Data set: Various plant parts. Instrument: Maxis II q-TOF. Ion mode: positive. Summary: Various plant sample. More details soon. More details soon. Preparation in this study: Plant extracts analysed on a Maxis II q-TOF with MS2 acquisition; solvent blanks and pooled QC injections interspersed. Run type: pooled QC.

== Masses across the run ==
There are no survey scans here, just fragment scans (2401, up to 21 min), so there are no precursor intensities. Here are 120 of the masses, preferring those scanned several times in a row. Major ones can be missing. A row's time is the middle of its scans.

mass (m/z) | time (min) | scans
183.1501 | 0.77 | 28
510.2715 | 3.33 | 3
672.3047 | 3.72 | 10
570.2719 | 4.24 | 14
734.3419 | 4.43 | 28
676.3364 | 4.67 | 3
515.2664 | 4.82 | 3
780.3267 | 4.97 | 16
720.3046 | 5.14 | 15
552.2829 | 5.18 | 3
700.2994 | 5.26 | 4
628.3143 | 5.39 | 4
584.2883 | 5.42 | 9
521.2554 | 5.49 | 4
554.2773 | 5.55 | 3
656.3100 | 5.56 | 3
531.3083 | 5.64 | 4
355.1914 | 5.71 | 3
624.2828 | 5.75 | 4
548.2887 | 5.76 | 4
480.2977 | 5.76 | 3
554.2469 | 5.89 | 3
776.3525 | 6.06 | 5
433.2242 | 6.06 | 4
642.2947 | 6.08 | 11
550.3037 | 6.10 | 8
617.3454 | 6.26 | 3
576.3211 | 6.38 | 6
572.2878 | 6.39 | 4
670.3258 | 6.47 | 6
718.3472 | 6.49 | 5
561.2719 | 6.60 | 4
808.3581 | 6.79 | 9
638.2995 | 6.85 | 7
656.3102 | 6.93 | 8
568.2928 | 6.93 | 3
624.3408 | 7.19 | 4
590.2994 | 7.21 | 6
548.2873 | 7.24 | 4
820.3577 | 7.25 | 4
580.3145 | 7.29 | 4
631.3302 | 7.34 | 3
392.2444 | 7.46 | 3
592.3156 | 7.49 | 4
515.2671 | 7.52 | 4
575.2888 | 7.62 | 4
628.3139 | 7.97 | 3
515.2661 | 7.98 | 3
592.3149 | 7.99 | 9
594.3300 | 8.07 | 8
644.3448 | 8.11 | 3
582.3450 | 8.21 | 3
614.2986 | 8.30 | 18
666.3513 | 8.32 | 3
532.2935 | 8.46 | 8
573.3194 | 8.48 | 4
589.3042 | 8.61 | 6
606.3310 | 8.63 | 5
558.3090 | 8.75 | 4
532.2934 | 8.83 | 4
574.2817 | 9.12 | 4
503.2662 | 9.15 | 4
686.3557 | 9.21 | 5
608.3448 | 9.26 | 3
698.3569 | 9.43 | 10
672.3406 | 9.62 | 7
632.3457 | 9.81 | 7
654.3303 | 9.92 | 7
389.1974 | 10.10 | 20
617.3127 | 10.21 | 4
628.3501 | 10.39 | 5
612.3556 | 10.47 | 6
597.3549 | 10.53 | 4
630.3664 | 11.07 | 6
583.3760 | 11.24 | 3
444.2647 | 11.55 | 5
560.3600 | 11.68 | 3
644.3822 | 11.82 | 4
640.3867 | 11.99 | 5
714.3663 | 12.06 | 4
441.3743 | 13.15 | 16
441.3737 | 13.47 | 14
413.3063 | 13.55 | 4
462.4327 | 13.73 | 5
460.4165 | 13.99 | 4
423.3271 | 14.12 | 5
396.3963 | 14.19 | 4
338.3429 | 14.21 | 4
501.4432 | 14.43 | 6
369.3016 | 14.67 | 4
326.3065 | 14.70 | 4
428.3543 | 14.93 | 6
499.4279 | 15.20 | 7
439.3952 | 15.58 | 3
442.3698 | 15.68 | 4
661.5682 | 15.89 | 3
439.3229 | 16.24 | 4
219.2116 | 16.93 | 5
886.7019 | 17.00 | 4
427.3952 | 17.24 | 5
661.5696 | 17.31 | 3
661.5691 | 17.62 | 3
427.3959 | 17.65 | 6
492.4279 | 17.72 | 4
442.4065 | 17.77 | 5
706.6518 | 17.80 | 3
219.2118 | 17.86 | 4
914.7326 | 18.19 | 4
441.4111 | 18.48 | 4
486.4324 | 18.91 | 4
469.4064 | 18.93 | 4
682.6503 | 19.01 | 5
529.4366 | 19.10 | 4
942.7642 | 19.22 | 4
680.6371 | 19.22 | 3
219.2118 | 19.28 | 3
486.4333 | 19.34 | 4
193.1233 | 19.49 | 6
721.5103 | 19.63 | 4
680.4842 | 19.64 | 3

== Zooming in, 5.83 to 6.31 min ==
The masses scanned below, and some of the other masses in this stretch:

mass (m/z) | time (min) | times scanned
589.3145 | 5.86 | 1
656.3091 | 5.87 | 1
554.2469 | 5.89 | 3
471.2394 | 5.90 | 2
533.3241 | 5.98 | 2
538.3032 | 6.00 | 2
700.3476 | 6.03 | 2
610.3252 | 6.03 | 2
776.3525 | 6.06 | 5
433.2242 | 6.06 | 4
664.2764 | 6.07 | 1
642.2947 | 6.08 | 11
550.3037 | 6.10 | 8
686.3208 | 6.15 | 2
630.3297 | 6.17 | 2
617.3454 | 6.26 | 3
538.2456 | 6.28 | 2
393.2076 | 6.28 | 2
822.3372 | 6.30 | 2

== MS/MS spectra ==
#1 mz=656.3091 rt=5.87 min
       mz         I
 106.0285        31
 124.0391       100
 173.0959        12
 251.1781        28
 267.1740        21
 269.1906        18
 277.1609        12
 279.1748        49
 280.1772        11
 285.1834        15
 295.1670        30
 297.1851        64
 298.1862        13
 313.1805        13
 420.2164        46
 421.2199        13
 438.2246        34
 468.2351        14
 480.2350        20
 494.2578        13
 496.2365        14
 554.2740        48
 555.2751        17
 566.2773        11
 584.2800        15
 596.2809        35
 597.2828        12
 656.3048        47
Ion C35H46NO11+, likely [M+H]+ of C35H45NO11; structure open.
Annotated peaks: 106.0285 = C6H4NO+ | 124.0391 = C6H6NO2+ | 173.0959 = C12H13O+ | 251.1781 = C19H23+ | 267.1740 = C19H23O+ | 269.1906 = C19H25O+ | 279.1748 = C20H23O+ | 285.1834 = C19H25O2+ | 295.1670 = C20H23O2+ | 297.1851 = C20H25O2+ | 313.1805 = C20H25O3+ | 420.2164 = C26H30NO4+ | 438.2246 = C26H32NO5+ | 468.2351 = C27H34NO6+ (loss of C8H12O5) | 480.2350 = C28H34NO6+ (loss of C7H12O5) | 496.2365 = C28H34NO7+ (loss of C7H12O4) | 554.2740 = C31H40NO8+ (loss of C4H6O3) | 566.2773 = C32H40NO8+ (loss of C3H6O3) | 584.2800 = C32H42NO9+ (loss of C3H4O2) | 596.2809 = C33H42NO9+ (loss of C2H4O2) | 656.3048 = C35H46NO11+ (precursor)
Chance of each structure for C35H45NO11 [M+H]+: C=C1CC(OC(C)=O)C(OC(=O)c2cccnc2)C(C)(C)C=CC(C)C(=O)C2(OC(C)=O)CC(C)C(OC(=O)CC)C2C1OC(C)=O (35%) | something else (65%)

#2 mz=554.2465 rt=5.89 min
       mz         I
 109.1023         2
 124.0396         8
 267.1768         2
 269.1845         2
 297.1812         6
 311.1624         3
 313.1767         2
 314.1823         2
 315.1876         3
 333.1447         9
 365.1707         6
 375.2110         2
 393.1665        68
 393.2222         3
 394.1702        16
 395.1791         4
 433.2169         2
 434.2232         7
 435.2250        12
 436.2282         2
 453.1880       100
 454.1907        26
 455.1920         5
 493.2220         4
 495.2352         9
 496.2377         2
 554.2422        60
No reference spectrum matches. Tentative formulas, best first: C23H40NO14+ 0.19.

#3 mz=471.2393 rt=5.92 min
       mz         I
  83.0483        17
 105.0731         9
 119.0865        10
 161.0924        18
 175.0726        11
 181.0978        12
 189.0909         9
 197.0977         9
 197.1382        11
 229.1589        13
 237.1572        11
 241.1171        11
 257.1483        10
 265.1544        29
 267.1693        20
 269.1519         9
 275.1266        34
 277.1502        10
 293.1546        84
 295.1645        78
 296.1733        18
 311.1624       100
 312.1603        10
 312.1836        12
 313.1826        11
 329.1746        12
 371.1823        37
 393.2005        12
Best ion formula, uncertain: C27H35O7+. This scan alone may not settle the call.
Annotated peaks: 83.0483 = C5H7O+ | 119.0865 = C9H11+ | 189.0909 = C12H13O2+ | 197.0977 = C14H13O+ | 229.1589 = C16H21O+ | 269.1519 = C18H21O2+ | 275.1266 = C16H19O4+ (loss of C11H16O3) | 293.1546 = C20H21O2+ (loss of C7H14O5) | 311.1624 = C20H23O3+ (loss of C7H12O4) | 313.1826 = C20H25O3+ (loss of C7H10O4) | 329.1746 = C20H25O4+ (loss of C7H10O3) | 371.1823 = C22H27O5+ (loss of C5H8O2)

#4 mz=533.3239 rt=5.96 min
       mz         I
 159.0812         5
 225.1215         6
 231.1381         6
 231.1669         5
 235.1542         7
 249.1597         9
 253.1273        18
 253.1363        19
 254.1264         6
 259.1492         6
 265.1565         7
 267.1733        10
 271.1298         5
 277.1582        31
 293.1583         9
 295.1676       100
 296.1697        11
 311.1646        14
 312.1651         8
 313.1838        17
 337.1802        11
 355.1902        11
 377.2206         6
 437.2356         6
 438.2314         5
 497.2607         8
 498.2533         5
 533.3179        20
Best ion formula, uncertain: C29H45N2O7+. This ion alone may not settle the call.
Annotated peaks: 159.0812 = C11H11O+ | 225.1215 = C11H17N2O3+ | 231.1381 = C15H19O2+ | 235.1542 = C11H23O5+ | 249.1597 = C14H21N2O2+ | 253.1273 = C10H21O7+ | 253.1363 = C9H21N2O6+ | 259.1492 = C20H19+ | 267.1733 = C19H23O+ | 277.1582 = C20H21O+ | 293.1583 = C13H25O7+ | 311.1646 = C20H23O3+ | 355.1902 = C22H27O4+ (loss of C7H18N2O3) | 437.2356 = C27H33O5+ | 438.2314 = C26H32NO5+ | 533.3179 = C29H45N2O7+ (precursor)

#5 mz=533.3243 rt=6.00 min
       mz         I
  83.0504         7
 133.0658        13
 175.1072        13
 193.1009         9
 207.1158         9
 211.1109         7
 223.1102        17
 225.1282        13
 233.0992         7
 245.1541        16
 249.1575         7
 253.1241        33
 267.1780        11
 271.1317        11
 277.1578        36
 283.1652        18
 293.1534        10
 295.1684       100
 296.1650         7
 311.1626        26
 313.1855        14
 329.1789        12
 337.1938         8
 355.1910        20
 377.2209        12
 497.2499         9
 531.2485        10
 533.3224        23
Best ion formula, uncertain: C29H45N2O7+. This ion alone may not settle the call.
Annotated peaks: 83.0504 = C5H7O+ | 133.0658 = C9H9O+ | 175.1072 = C7H15N2O3+ | 193.1009 = C15H13+ | 207.1158 = C16H15+ | 211.1109 = C15H15O+ | 223.1102 = C16H15O+ | 225.1282 = C16H17O+ | 233.0992 = C10H17O6+ | 245.1541 = C16H21O2+ | 249.1575 = C14H21N2O2+ | 253.1241 = C17H17O2+ | 267.1780 = C12H27O6+ | 271.1317 = C17H19O3+ | 277.1578 = C20H21O+ | 283.1652 = C14H23N2O4+ | 293.1534 = C20H21O2+ | 295.1684 = C20H23O2+ | 296.1650 = C19H22NO2+ | 337.1938 = C14H29N2O7+ (loss of C15H16) | 355.1910 = C22H27O4+ (loss of C7H18N2O3) | 533.3224 = C29H45N2O7+ (precursor)

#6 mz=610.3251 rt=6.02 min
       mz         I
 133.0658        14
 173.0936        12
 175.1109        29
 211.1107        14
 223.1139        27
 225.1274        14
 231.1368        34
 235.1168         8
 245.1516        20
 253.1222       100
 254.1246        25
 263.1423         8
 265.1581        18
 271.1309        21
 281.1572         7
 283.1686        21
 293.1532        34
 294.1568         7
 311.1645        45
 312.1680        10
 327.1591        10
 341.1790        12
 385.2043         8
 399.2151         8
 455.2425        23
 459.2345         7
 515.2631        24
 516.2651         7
Ion C31H48NO11+, likely [M+NH4]+ of C31H44O11; structure open. This scan alone may not settle the call.
Annotated peaks: 133.0658 = C9H9O+ | 175.1109 = C12H15O+ | 211.1107 = C15H15O+ | 223.1139 = C16H15O+ | 225.1274 = C16H17O+ | 231.1368 = C15H19O2+ | 235.1168 = C10H19O6+ | 245.1516 = C16H21O2+ | 253.1222 = C17H17O2+ | 263.1423 = C19H19O+ | 265.1581 = C19H21O+ | 271.1309 = C17H19O3+ | 281.1572 = C12H25O7+ | 283.1686 = C19H23O2+ | 293.1532 = C20H21O2+ | 311.1645 = C20H23O3+ | 327.1591 = C20H23O4+ | 341.1790 = C14H29O9+ | 399.2151 = C24H31O5+ | 455.2425 = C20H39O11+ (loss of C11H9N) | 459.2345 = C26H35O7+ (loss of C5H13NO4) | 515.2631 = C29H39O8+

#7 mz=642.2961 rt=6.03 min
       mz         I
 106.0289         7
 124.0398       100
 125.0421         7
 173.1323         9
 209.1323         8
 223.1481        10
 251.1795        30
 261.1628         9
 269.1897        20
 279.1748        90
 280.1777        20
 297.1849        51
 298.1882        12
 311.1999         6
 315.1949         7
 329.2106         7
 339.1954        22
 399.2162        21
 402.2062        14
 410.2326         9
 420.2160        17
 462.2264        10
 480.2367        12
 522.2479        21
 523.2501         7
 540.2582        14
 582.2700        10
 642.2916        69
Ion C34H44NO11+, likely [M+H]+ of C34H43NO11; structure open. This scan alone may not settle the call.
Annotated peaks: 106.0289 = C6H4NO+ | 124.0398 = C6H6NO2+ | 173.1323 = C13H17+ | 209.1323 = C16H17+ | 223.1481 = C17H19+ | 251.1795 = C19H23+ | 261.1628 = C20H21+ | 269.1897 = C19H25O+ | 279.1748 = C20H23O+ | 297.1849 = C20H25O2+ | 311.1999 = C21H27O2+ | 315.1949 = C20H27O3+ | 329.2106 = C21H29O3+ | 339.1954 = C22H27O3+ | 399.2162 = C24H31O5+ | 402.2062 = C26H28NO3+ | 410.2326 = C25H32NO4+ | 420.2160 = C26H30NO4+ | 462.2264 = C28H32NO5+ (loss of C6H12O6) | 480.2367 = C28H34NO6+ (loss of C6H10O5) | 522.2479 = C30H36NO7+ (loss of C4H8O4) | 540.2582 = C30H38NO8+ (loss of C4H6O3) | 582.2700 = C32H40NO9+ (loss of C2H4O2) | 642.2916 = C34H44NO11+ (precursor)
Chance of each structure for C34H43NO11 [M+H]+: C=C1C(OC(C)=O)CC(OC(=O)c2cccnc2)C(C)(C)C=CC(C)C(=O)C2(OC(C)=O)CC(C)C(OC(C)=O)C2C1OC(C)=O (22%) | C=C1CC(OC(C)=O)C(OC(=O)c2cccnc2)C(C)(C)C=CC(C)C(=O)C2(OC(C)=O)CC(C)C(OC(C)=O)C2C1OC(C)=O (6%) | something else (72%)

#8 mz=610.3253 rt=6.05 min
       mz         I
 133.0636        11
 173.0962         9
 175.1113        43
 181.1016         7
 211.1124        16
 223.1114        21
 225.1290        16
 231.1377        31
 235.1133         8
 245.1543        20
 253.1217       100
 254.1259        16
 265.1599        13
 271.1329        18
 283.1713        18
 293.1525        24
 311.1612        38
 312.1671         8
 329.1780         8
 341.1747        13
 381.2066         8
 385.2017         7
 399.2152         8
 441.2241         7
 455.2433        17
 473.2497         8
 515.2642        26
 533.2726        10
Ion C31H48NO11+, likely [M+NH4]+ of C31H44O11; structure open. This scan alone may not settle the call.
Annotated peaks: 133.0636 = C9H9O+ | 173.0962 = C12H13O+ | 175.1113 = C12H15O+ | 181.1016 = C14H13+ | 211.1124 = C15H15O+ | 223.1114 = C16H15O+ | 225.1290 = C16H17O+ | 231.1377 = C15H19O2+ | 235.1133 = C17H15O+ | 245.1543 = C16H21O2+ | 253.1217 = C17H17O2+ | 265.1599 = C19H21O+ | 271.1329 = C17H19O3+ | 293.1525 = C20H21O2+ | 311.1612 = C20H23O3+ | 329.1780 = C13H29O9+ | 341.1747 = C21H25O4+ | 381.2066 = C17H33O9+ | 399.2152 = C24H31O5+ | 455.2433 = C20H39O11+ (loss of C11H9N) | 473.2497 = C27H37O7+ (loss of C4H11NO4) | 515.2642 = C29H39O8+ | 533.2726 = C29H41O9+ (loss of C2H7NO2)

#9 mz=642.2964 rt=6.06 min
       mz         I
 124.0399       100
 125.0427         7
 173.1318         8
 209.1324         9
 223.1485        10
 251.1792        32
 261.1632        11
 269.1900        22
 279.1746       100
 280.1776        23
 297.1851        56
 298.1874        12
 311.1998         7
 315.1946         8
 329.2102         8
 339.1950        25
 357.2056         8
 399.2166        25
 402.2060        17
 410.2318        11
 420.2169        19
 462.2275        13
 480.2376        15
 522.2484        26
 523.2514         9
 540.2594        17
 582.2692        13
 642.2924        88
Ion C34H44NO11+, likely [M+H]+ of C34H43NO11; structure open. This scan alone may not settle the call.
Annotated peaks: 124.0399 = C6H6NO2+ | 173.1318 = C13H17+ | 209.1324 = C16H17+ | 223.1485 = C17H19+ | 251.1792 = C19H23+ | 261.1632 = C20H21+ | 269.1900 = C19H25O+ | 279.1746 = C20H23O+ | 297.1851 = C20H25O2+ | 311.1998 = C21H27O2+ | 315.1946 = C20H27O3+ | 329.2102 = C21H29O3+ | 339.1950 = C22H27O3+ | 357.2056 = C22H29O4+ | 399.2166 = C24H31O5+ | 402.2060 = C26H28NO3+ | 410.2318 = C25H32NO4+ | 462.2275 = C28H32NO5+ (loss of C6H12O6) | 480.2376 = C28H34NO6+ (loss of C6H10O5) | 522.2484 = C30H36NO7+ (loss of C4H8O4) | 540.2594 = C30H38NO8+ (loss of C4H6O3) | 582.2692 = C32H40NO9+ (loss of C2H4O2) | 642.2924 = C34H44NO11+ (precursor)
Chance of each structure for C34H43NO11 [M+H]+: C=C1C(OC(C)=O)CC(OC(=O)c2cccnc2)C(C)(C)C=CC(C)C(=O)C2(OC(C)=O)CC(C)C(OC(C)=O)C2C1OC(C)=O (22%) | C=C1CC(OC(C)=O)C(OC(=O)c2cccnc2)C(C)(C)C=CC(C)C(=O)C2(OC(C)=O)CC(C)C(OC(C)=O)C2C1OC(C)=O (6%) | something else (72%)

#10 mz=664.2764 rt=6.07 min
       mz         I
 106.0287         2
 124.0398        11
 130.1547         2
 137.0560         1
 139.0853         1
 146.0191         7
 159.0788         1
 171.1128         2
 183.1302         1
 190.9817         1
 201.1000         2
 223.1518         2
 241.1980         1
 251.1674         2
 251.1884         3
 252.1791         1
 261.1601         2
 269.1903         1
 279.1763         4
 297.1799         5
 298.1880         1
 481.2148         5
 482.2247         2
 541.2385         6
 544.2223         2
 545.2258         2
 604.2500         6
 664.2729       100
Comes out with scan 7, and together they fit one molecule, C34H43NO11, as [M+H]+ there and [M+Na]+ here. The ion is then C34H43NNaO11+.
Annotated peaks: 106.0287 = C6H4NO+ | 124.0398 = C6H6NO2+ | 137.0560 = C6H10NaO2+ | 223.1518 = C10H23O5+ | 252.1791 = C11H26NO5+ | 269.1903 = C19H25O+ | 279.1763 = C20H23O+ | 297.1799 = C18H26NaO2+ | 298.1880 = C12H28NO7+ | 482.2247 = C29H33NNaO4+ (loss of C5H10O7) | 544.2223 = C28H34NO10+ (loss of C6H9NaO) | 604.2500 = C32H39NNaO9+ (loss of C2H4O2) | 664.2729 = C34H43NNaO11+ (precursor)
Chance of each structure for C34H43NO11 [M+Na]+: C=C1C(OC(C)=O)CC(OC(=O)c2cccnc2)C(C)(C)C=CC(C)C(=O)C2(OC(C)=O)CC(C)C(OC(C)=O)C2C1OC(C)=O (12%) | C=C(C)C1C=CC(OC(C)=O)C23COC(O)(C(C)(O)C12)C1(OC(C)=O)CC(C)C(OC(=O)CCC)C1C3OC(=O)c1cccnc1 (3%) | something else (85%)

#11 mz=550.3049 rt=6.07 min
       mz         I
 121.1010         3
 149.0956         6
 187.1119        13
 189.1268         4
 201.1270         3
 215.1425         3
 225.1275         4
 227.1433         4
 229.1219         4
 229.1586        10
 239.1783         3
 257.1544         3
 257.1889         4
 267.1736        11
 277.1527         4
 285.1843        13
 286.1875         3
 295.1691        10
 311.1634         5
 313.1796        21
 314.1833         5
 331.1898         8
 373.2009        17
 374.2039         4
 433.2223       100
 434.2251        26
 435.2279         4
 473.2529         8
Ion C29H44NO9+, likely [M+NH4]+ of C29H40O9; structure open. Class: Prenol lipids. This scan alone may not settle the call.
Annotated peaks: 149.0956 = C10H13O+ | 187.1119 = C13H15O+ | 227.1433 = C16H19O+ | 229.1219 = C15H17O2+ | 229.1586 = C16H21O+ | 267.1736 = C19H23O+ | 285.1843 = C19H25O2+ | 295.1691 = C20H23O2+ | 311.1634 = C20H23O3+ | 313.1796 = C20H25O3+ | 331.1898 = C20H27O4+ | 373.2009 = C22H29O5+ (loss of C7H15NO4) | 433.2223 = C24H33O7+ (loss of C5H11NO2) | 473.2529 = C27H37O7+ (loss of C2H7NO2)

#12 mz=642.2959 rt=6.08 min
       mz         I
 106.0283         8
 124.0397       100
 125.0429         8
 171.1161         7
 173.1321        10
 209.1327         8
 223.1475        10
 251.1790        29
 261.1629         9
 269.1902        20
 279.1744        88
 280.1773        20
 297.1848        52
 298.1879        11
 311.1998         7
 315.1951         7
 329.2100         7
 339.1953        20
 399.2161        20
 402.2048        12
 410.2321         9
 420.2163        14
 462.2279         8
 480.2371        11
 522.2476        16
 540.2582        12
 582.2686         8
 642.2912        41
Ion C34H44NO11+, likely [M+H]+ of C34H43NO11; structure open. This scan alone may not settle the call.
Annotated peaks: 106.0283 = C6H4NO+ | 124.0397 = C6H6NO2+ | 171.1161 = C13H15+ | 173.1321 = C13H17+ | 209.1327 = C16H17+ | 223.1475 = C17H19+ | 251.1790 = C19H23+ | 261.1629 = C20H21+ | 269.1902 = C19H25O+ | 279.1744 = C20H23O+ | 297.1848 = C20H25O2+ | 311.1998 = C21H27O2+ | 315.1951 = C20H27O3+ | 329.2100 = C21H29O3+ | 339.1953 = C22H27O3+ | 399.2161 = C24H31O5+ | 402.2048 = C26H28NO3+ | 410.2321 = C25H32NO4+ | 420.2163 = C26H30NO4+ | 462.2279 = C28H32NO5+ (loss of C6H12O6) | 480.2371 = C28H34NO6+ (loss of C6H10O5) | 522.2476 = C30H36NO7+ (loss of C4H8O4) | 540.2582 = C30H38NO8+ (loss of C4H6O3) | 582.2686 = C32H40NO9+ (loss of C2H4O2) | 642.2912 = C34H44NO11+ (precursor)
Chance of each structure for C34H43NO11 [M+H]+: C=C1C(OC(C)=O)CC(OC(=O)c2cccnc2)C(C)(C)C=CC(C)C(=O)C2(OC(C)=O)CC(C)C(OC(C)=O)C2C1OC(C)=O (22%) | C=C1CC(OC(C)=O)C(OC(=O)c2cccnc2)C(C)(C)C=CC(C)C(=O)C2(OC(C)=O)CC(C)C(OC(C)=O)C2C1OC(C)=O (6%) | something else (72%)

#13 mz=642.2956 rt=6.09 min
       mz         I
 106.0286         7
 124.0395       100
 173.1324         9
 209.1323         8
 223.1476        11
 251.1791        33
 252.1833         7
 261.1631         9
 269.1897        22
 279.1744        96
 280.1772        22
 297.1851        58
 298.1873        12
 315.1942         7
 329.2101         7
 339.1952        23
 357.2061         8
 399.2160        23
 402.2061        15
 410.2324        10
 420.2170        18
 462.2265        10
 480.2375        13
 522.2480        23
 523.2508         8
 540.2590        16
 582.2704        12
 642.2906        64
Ion C34H44NO11+, likely [M+H]+ of C34H43NO11; structure open. This scan alone may not settle the call.
Annotated peaks: 106.0286 = C6H4NO+ | 124.0395 = C6H6NO2+ | 173.1324 = C13H17+ | 209.1323 = C16H17+ | 223.1476 = C17H19+ | 251.1791 = C19H23+ | 261.1631 = C20H21+ | 269.1897 = C19H25O+ | 279.1744 = C20H23O+ | 297.1851 = C20H25O2+ | 315.1942 = C20H27O3+ | 329.2101 = C21H29O3+ | 339.1952 = C22H27O3+ | 357.2061 = C22H29O4+ | 399.2160 = C24H31O5+ | 402.2061 = C26H28NO3+ | 410.2324 = C25H32NO4+ | 462.2265 = C28H32NO5+ (loss of C6H12O6) | 480.2375 = C28H34NO6+ (loss of C6H10O5) | 522.2480 = C30H36NO7+ (loss of C4H8O4) | 540.2590 = C30H38NO8+ (loss of C4H6O3) | 582.2704 = C32H40NO9+ (loss of C2H4O2) | 642.2906 = C34H44NO11+ (precursor)
Chance of each structure for C34H43NO11 [M+H]+: C=C1C(OC(C)=O)CC(OC(=O)c2cccnc2)C(C)(C)C=CC(C)C(=O)C2(OC(C)=O)CC(C)C(OC(C)=O)C2C1OC(C)=O (22%) | C=C1CC(OC(C)=O)C(OC(=O)c2cccnc2)C(C)(C)C=CC(C)C(=O)C2(OC(C)=O)CC(C)C(OC(C)=O)C2C1OC(C)=O (6%) | something else (72%)

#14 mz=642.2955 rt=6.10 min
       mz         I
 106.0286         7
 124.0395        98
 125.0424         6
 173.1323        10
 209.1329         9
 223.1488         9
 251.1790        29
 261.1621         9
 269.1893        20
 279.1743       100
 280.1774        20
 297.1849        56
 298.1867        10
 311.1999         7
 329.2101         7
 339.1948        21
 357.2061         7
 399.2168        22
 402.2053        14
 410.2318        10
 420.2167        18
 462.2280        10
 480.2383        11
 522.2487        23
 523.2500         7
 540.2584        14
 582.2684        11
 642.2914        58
Ion C34H44NO11+, likely [M+H]+ of C34H43NO11; structure open. This scan alone may not settle the call.
Annotated peaks: 106.0286 = C6H4NO+ | 124.0395 = C6H6NO2+ | 173.1323 = C13H17+ | 209.1329 = C16H17+ | 223.1488 = C17H19+ | 251.1790 = C19H23+ | 261.1621 = C20H21+ | 269.1893 = C19H25O+ | 279.1743 = C20H23O+ | 297.1849 = C20H25O2+ | 311.1999 = C21H27O2+ | 329.2101 = C21H29O3+ | 339.1948 = C22H27O3+ | 357.2061 = C22H29O4+ | 399.2168 = C24H31O5+ | 402.2053 = C26H28NO3+ | 410.2318 = C25H32NO4+ | 420.2167 = C26H30NO4+ | 462.2280 = C28H32NO5+ (loss of C6H12O6) | 480.2383 = C28H34NO6+ (loss of C6H10O5) | 522.2487 = C30H36NO7+ (loss of C4H8O4) | 540.2584 = C30H38NO8+ (loss of C4H6O3) | 582.2684 = C32H40NO9+ (loss of C2H4O2) | 642.2914 = C34H44NO11+ (precursor)
Chance of each structure for C34H43NO11 [M+H]+: C=C1C(OC(C)=O)CC(OC(=O)c2cccnc2)C(C)(C)C=CC(C)C(=O)C2(OC(C)=O)CC(C)C(OC(C)=O)C2C1OC(C)=O (22%) | C=C1CC(OC(C)=O)C(OC(=O)c2cccnc2)C(C)(C)C=CC(C)C(=O)C2(OC(C)=O)CC(C)C(OC(C)=O)C2C1OC(C)=O (6%) | something else (72%)

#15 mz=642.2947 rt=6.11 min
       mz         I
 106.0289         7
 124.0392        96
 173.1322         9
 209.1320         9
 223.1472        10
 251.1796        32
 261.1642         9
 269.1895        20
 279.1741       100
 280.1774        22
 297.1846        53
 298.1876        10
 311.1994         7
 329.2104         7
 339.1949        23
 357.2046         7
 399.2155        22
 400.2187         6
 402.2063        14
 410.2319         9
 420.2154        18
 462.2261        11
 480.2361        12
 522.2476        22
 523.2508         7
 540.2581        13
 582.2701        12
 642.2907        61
Ion C34H44NO11+, likely [M+H]+ of C34H43NO11; structure open. This scan alone may not settle the call.
Annotated peaks: 106.0289 = C6H4NO+ | 124.0392 = C6H6NO2+ | 173.1322 = C13H17+ | 209.1320 = C16H17+ | 223.1472 = C17H19+ | 251.1796 = C19H23+ | 261.1642 = C20H21+ | 269.1895 = C19H25O+ | 279.1741 = C20H23O+ | 297.1846 = C20H25O2+ | 311.1994 = C21H27O2+ | 329.2104 = C21H29O3+ | 339.1949 = C22H27O3+ | 357.2046 = C22H29O4+ | 399.2155 = C24H31O5+ | 402.2063 = C26H28NO3+ | 410.2319 = C25H32NO4+ | 420.2154 = C26H30NO4+ | 462.2261 = C28H32NO5+ (loss of C6H12O6) | 480.2361 = C28H34NO6+ (loss of C6H10O5) | 522.2476 = C30H36NO7+ (loss of C4H8O4) | 540.2581 = C30H38NO8+ (loss of C4H6O3) | 582.2701 = C32H40NO9+ (loss of C2H4O2) | 642.2907 = C34H44NO11+ (precursor)
Chance of each structure for C34H43NO11 [M+H]+: C=C1C(OC(C)=O)CC(OC(=O)c2cccnc2)C(C)(C)C=CC(C)C(=O)C2(OC(C)=O)CC(C)C(OC(C)=O)C2C1OC(C)=O (22%) | C=C1CC(OC(C)=O)C(OC(=O)c2cccnc2)C(C)(C)C=CC(C)C(=O)C2(OC(C)=O)CC(C)C(OC(C)=O)C2C1OC(C)=O (6%) | something else (72%)

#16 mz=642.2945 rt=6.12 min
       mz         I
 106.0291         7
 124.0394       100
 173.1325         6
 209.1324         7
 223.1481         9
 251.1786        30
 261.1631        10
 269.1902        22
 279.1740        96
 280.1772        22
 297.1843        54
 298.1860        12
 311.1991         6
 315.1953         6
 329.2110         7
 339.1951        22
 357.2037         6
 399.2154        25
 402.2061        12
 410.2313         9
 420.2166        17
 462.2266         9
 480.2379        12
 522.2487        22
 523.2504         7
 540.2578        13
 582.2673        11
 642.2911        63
Ion C34H44NO11+, likely [M+H]+ of C34H43NO11; structure open. This scan alone may not settle the call.
Annotated peaks: 106.0291 = C6H4NO+ | 124.0394 = C6H6NO2+ | 173.1325 = C13H17+ | 209.1324 = C16H17+ | 223.1481 = C17H19+ | 251.1786 = C19H23+ | 261.1631 = C20H21+ | 269.1902 = C19H25O+ | 279.1740 = C20H23O+ | 297.1843 = C20H25O2+ | 311.1991 = C21H27O2+ | 315.1953 = C20H27O3+ | 329.2110 = C21H29O3+ | 339.1951 = C22H27O3+ | 357.2037 = C22H29O4+ | 399.2154 = C24H31O5+ | 402.2061 = C26H28NO3+ | 410.2313 = C25H32NO4+ | 420.2166 = C26H30NO4+ | 462.2266 = C28H32NO5+ (loss of C6H12O6) | 480.2379 = C28H34NO6+ (loss of C6H10O5) | 522.2487 = C30H36NO7+ (loss of C4H8O4) | 540.2578 = C30H38NO8+ (loss of C4H6O3) | 582.2673 = C32H40NO9+ (loss of C2H4O2) | 642.2911 = C34H44NO11+ (precursor)
Chance of each structure for C34H43NO11 [M+H]+: C=C1C(OC(C)=O)CC(OC(=O)c2cccnc2)C(C)(C)C=CC(C)C(=O)C2(OC(C)=O)CC(C)C(OC(C)=O)C2C1OC(C)=O (19%) | C=C1CC(OC(C)=O)C(OC(=O)c2cccnc2)C(C)(C)C=CC(C)C(=O)C2(OC(C)=O)CC(C)C(OC(C)=O)C2C1OC(C)=O (5%) | something else (76%)

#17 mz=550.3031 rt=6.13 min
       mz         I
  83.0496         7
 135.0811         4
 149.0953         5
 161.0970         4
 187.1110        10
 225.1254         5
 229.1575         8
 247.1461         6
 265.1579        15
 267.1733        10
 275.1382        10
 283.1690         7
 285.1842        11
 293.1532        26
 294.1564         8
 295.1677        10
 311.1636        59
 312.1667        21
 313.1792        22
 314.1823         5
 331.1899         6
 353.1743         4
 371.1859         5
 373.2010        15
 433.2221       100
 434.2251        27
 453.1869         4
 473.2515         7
Best ion formula, uncertain: C29H44NO9+.
Annotated peaks: 83.0496 = C5H7O+ | 135.0811 = C9H11O+ | 149.0953 = C10H13O+ | 161.0970 = C11H13O+ | 187.1110 = C13H15O+ | 225.1254 = C16H17O+ | 229.1575 = C16H21O+ | 247.1461 = C19H19+ | 265.1579 = C19H21O+ | 267.1733 = C19H23O+ | 283.1690 = C19H23O2+ | 285.1842 = C19H25O2+ | 293.1532 = C20H21O2+ | 295.1677 = C20H23O2+ | 311.1636 = C20H23O3+ | 313.1792 = C20H25O3+ | 331.1899 = C20H27O4+ | 371.1859 = C22H27O5+ (loss of C7H17NO4) | 373.2010 = C22H29O5+ (loss of C7H15NO4) | 433.2221 = C24H33O7+ (loss of C5H11NO2) | 473.2515 = C27H37O7+ (loss of C2H7NO2)

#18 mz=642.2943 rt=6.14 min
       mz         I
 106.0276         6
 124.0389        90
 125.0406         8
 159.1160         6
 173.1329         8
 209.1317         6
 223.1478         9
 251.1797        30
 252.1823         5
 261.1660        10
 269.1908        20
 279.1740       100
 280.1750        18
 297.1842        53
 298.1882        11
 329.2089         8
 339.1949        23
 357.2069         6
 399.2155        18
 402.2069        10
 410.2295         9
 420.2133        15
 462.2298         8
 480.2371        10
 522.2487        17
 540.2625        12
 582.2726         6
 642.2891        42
Ion C34H44NO11+, likely [M+H]+ of C34H43NO11; structure open. This scan alone may not settle the call.
Annotated peaks: 106.0276 = C6H4NO+ | 124.0389 = C6H6NO2+ | 159.1160 = C12H15+ | 173.1329 = C13H17+ | 209.1317 = C16H17+ | 223.1478 = C17H19+ | 251.1797 = C19H23+ | 269.1908 = C19H25O+ | 279.1740 = C20H23O+ | 297.1842 = C20H25O2+ | 329.2089 = C21H29O3+ | 339.1949 = C22H27O3+ | 399.2155 = C24H31O5+ | 410.2295 = C25H32NO4+ | 480.2371 = C28H34NO6+ (loss of C6H10O5) | 522.2487 = C30H36NO7+ (loss of C4H8O4) | 540.2625 = C30H38NO8+ (loss of C4H6O3) | 582.2726 = C32H40NO9+ (loss of C2H4O2) | 642.2891 = C34H44NO11+ (precursor)
Chance of each structure for C34H43NO11 [M+H]+: C=C1C(OC(C)=O)CC(OC(=O)c2cccnc2)C(C)(C)C=CC(C)C(=O)C2(OC(C)=O)CC(C)C(OC(C)=O)C2C1OC(C)=O (22%) | C=C1CC(OC(C)=O)C(OC(=O)c2cccnc2)C(C)(C)C=CC(C)C(=O)C2(OC(C)=O)CC(C)C(OC(C)=O)C2C1OC(C)=O (6%) | something else (72%)

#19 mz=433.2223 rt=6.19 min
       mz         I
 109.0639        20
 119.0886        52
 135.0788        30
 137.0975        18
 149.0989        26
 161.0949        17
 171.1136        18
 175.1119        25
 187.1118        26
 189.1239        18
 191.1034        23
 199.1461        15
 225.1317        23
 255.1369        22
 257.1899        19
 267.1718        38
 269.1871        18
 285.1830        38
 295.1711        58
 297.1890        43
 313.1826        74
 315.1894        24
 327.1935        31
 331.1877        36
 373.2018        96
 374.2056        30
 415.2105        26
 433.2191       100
Best ion formula, uncertain: C24H33O7+.
Annotated peaks: 109.0639 = C7H9O+ | 135.0788 = C9H11O+ | 137.0975 = C9H13O+ | 161.0949 = C11H13O+ | 175.1119 = C12H15O+ | 187.1118 = C13H15O+ | 199.1461 = C15H19+ | 225.1317 = C9H21O6+ | 255.1369 = C17H19O2+ (loss of C7H14O5) | 257.1899 = C18H25O+ (loss of C6H8O6) | 267.1718 = C19H23O+ (loss of C5H10O6) | 269.1871 = C19H25O+ (loss of C5H8O6) | 285.1830 = C19H25O2+ (loss of C5H8O5) | 313.1826 = C20H25O3+ (loss of C4H8O4) | 327.1935 = C21H27O3+ (loss of C3H6O4) | 331.1877 = C20H27O4+ (loss of C4H6O3) | 373.2018 = C22H29O5+ (loss of C2H4O2) | 415.2105 = C24H31O6+ (loss of H2O) | 433.2191 = C24H33O7+ (precursor)

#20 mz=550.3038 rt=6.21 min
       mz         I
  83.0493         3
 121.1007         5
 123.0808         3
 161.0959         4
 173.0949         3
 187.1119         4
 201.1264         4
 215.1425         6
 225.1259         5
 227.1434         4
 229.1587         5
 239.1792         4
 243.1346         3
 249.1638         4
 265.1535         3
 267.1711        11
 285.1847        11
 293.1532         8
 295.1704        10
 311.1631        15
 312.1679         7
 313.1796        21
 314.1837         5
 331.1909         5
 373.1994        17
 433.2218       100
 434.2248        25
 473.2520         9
Ion C29H44NO9+, likely [M+NH4]+ of C29H40O9; structure open. This scan alone may not settle the call.
Annotated peaks: 121.1007 = C9H13+ | 187.1119 = C13H15O+ | 201.1264 = C14H17O+ | 215.1425 = C15H19O+ | 225.1259 = C16H17O+ | 229.1587 = C16H21O+ | 267.1711 = C19H23O+ | 285.1847 = C19H25O2+ | 293.1532 = C20H21O2+ | 295.1704 = C20H23O2+ | 311.1631 = C20H23O3+ | 313.1796 = C20H25O3+ | 331.1909 = C20H27O4+ | 373.1994 = C22H29O5+ (loss of C7H15NO4) | 433.2218 = C24H33O7+ (loss of C5H11NO2) | 473.2520 = C27H37O7+ (loss of C2H7NO2)

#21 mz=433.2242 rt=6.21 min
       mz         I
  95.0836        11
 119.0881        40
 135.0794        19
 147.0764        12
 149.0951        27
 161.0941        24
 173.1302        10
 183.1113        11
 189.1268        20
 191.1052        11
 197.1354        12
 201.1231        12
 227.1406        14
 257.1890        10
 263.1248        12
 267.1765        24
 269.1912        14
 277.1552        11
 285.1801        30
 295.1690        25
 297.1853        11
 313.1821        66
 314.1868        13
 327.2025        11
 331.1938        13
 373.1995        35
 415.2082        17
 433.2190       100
Best ion formula, uncertain: C24H33O7+.
Annotated peaks: 95.0836 = C7H11+ | 135.0794 = C9H11O+ | 149.0951 = C10H13O+ | 161.0941 = C11H13O+ | 173.1302 = C13H17+ | 189.1268 = C13H17O+ | 191.1052 = C12H15O2+ | 227.1406 = C16H19O+ | 257.1890 = C18H25O+ (loss of C6H8O6) | 263.1248 = C15H19O4+ (loss of C9H14O3) | 269.1912 = C19H25O+ (loss of C5H8O6) | 295.1690 = C20H23O2+ (loss of C4H10O5) | 297.1853 = C20H25O2+ (loss of C4H8O5) | 313.1821 = C20H25O3+ (loss of C4H8O4) | 373.1995 = C22H29O5+ (loss of C2H4O2) | 415.2082 = C24H31O6+ (loss of H2O) | 433.2190 = C24H33O7+ (precursor)

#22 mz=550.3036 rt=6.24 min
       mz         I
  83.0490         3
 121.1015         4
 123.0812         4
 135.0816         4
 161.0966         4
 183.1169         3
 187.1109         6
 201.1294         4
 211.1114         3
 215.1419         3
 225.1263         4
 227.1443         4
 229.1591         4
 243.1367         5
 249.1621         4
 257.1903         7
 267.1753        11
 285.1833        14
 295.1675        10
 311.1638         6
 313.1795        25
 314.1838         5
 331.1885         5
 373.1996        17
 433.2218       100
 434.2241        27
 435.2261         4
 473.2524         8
Ion C29H44NO9+, likely [M+NH4]+ of C29H40O9; structure open. Class: Prenol lipids. This scan alone may not settle the call.
Annotated peaks: 121.1015 = C9H13+ | 123.0812 = C8H11O+ | 187.1109 = C13H15O+ | 225.1263 = C16H17O+ | 243.1367 = C16H19O2+ | 257.1903 = C18H25O+ | 267.1753 = C19H23O+ | 285.1833 = C19H25O2+ | 295.1675 = C20H23O2+ | 311.1638 = C20H23O3+ | 313.1795 = C20H25O3+ | 331.1885 = C20H27O4+ | 373.1996 = C22H29O5+ (loss of C7H15NO4) | 433.2218 = C24H33O7+ (loss of C5H11NO2) | 473.2524 = C27H37O7+ (loss of C2H7NO2)

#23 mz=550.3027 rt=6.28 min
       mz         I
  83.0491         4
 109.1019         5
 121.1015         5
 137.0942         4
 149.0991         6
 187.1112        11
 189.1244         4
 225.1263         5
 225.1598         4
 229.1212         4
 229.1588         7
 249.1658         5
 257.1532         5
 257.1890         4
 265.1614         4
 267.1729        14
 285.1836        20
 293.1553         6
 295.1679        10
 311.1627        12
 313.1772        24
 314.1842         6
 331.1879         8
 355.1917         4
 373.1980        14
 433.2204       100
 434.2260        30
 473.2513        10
[M+NH4]+ of C29H40O9; a weak lead is CC=C(C)C(=O)OC1C(C)=CC23OC2(CC(C)C3OC(C)=O)C(=O)C(C)C(OC(C)=O)C2C(C1O)C2(C)C or something close to it.
Annotated peaks: 83.0491 = C5H7O+ | 109.1019 = C8H13+ | 121.1015 = C9H13+ | 137.0942 = C9H13O+ | 187.1112 = C13H15O+ | 225.1263 = C16H17O+ | 229.1212 = C15H17O2+ | 229.1588 = C16H21O+ | 249.1658 = C19H21+ | 257.1532 = C17H21O2+ | 257.1890 = C18H25O+ | 265.1614 = C12H25O6+ | 267.1729 = C19H23O+ | 285.1836 = C19H25O2+ | 293.1553 = C20H21O2+ | 295.1679 = C20H23O2+ | 311.1627 = C20H23O3+ | 313.1772 = C20H25O3+ | 331.1879 = C20H27O4+ | 373.1980 = C22H29O5+ (loss of C7H15NO4) | 433.2204 = C24H33O7+ (loss of C5H11NO2) | 473.2513 = C27H37O7+ (loss of C2H7NO2)

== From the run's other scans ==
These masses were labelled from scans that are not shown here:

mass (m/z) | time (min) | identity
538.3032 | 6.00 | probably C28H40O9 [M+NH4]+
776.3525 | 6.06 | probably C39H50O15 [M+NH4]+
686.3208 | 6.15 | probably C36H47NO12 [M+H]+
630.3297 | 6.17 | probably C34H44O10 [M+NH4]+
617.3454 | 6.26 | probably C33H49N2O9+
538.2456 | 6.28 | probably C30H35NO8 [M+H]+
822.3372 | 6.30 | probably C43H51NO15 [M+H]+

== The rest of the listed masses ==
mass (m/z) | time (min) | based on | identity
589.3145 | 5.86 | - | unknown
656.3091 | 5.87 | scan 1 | probably C35H45NO11 [M+H]+
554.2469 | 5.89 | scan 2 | unknown
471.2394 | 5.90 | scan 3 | tentatively C27H35O7+
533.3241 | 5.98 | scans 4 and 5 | tentatively C29H45N2O7+
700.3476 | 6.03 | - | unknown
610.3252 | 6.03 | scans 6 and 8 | probably C31H44O11 [M+NH4]+
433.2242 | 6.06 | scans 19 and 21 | tentatively C24H33O7+
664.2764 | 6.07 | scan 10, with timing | probably [M+Na]+ of the molecule that gives 642.2947 (C34H43NO11)
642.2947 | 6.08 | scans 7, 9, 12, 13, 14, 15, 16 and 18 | probably C34H43NO11 [M+H]+
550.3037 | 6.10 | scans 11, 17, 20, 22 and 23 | tentatively CC=C(C)C(=O)OC1C(C)=CC23OC2(CC(C)C3OC(C)=O)C(=O)C(C)C(OC(C)=O)C2C(C1O)C2(C)C or an isomer, C29H40O9 [M+NH4]+
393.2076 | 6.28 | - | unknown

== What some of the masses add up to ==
- At 6.08 min, 2 masses probably come from one molecule, C34H43NO11: 642.2947 [M+H]+ and 664.2764 [M+Na]+.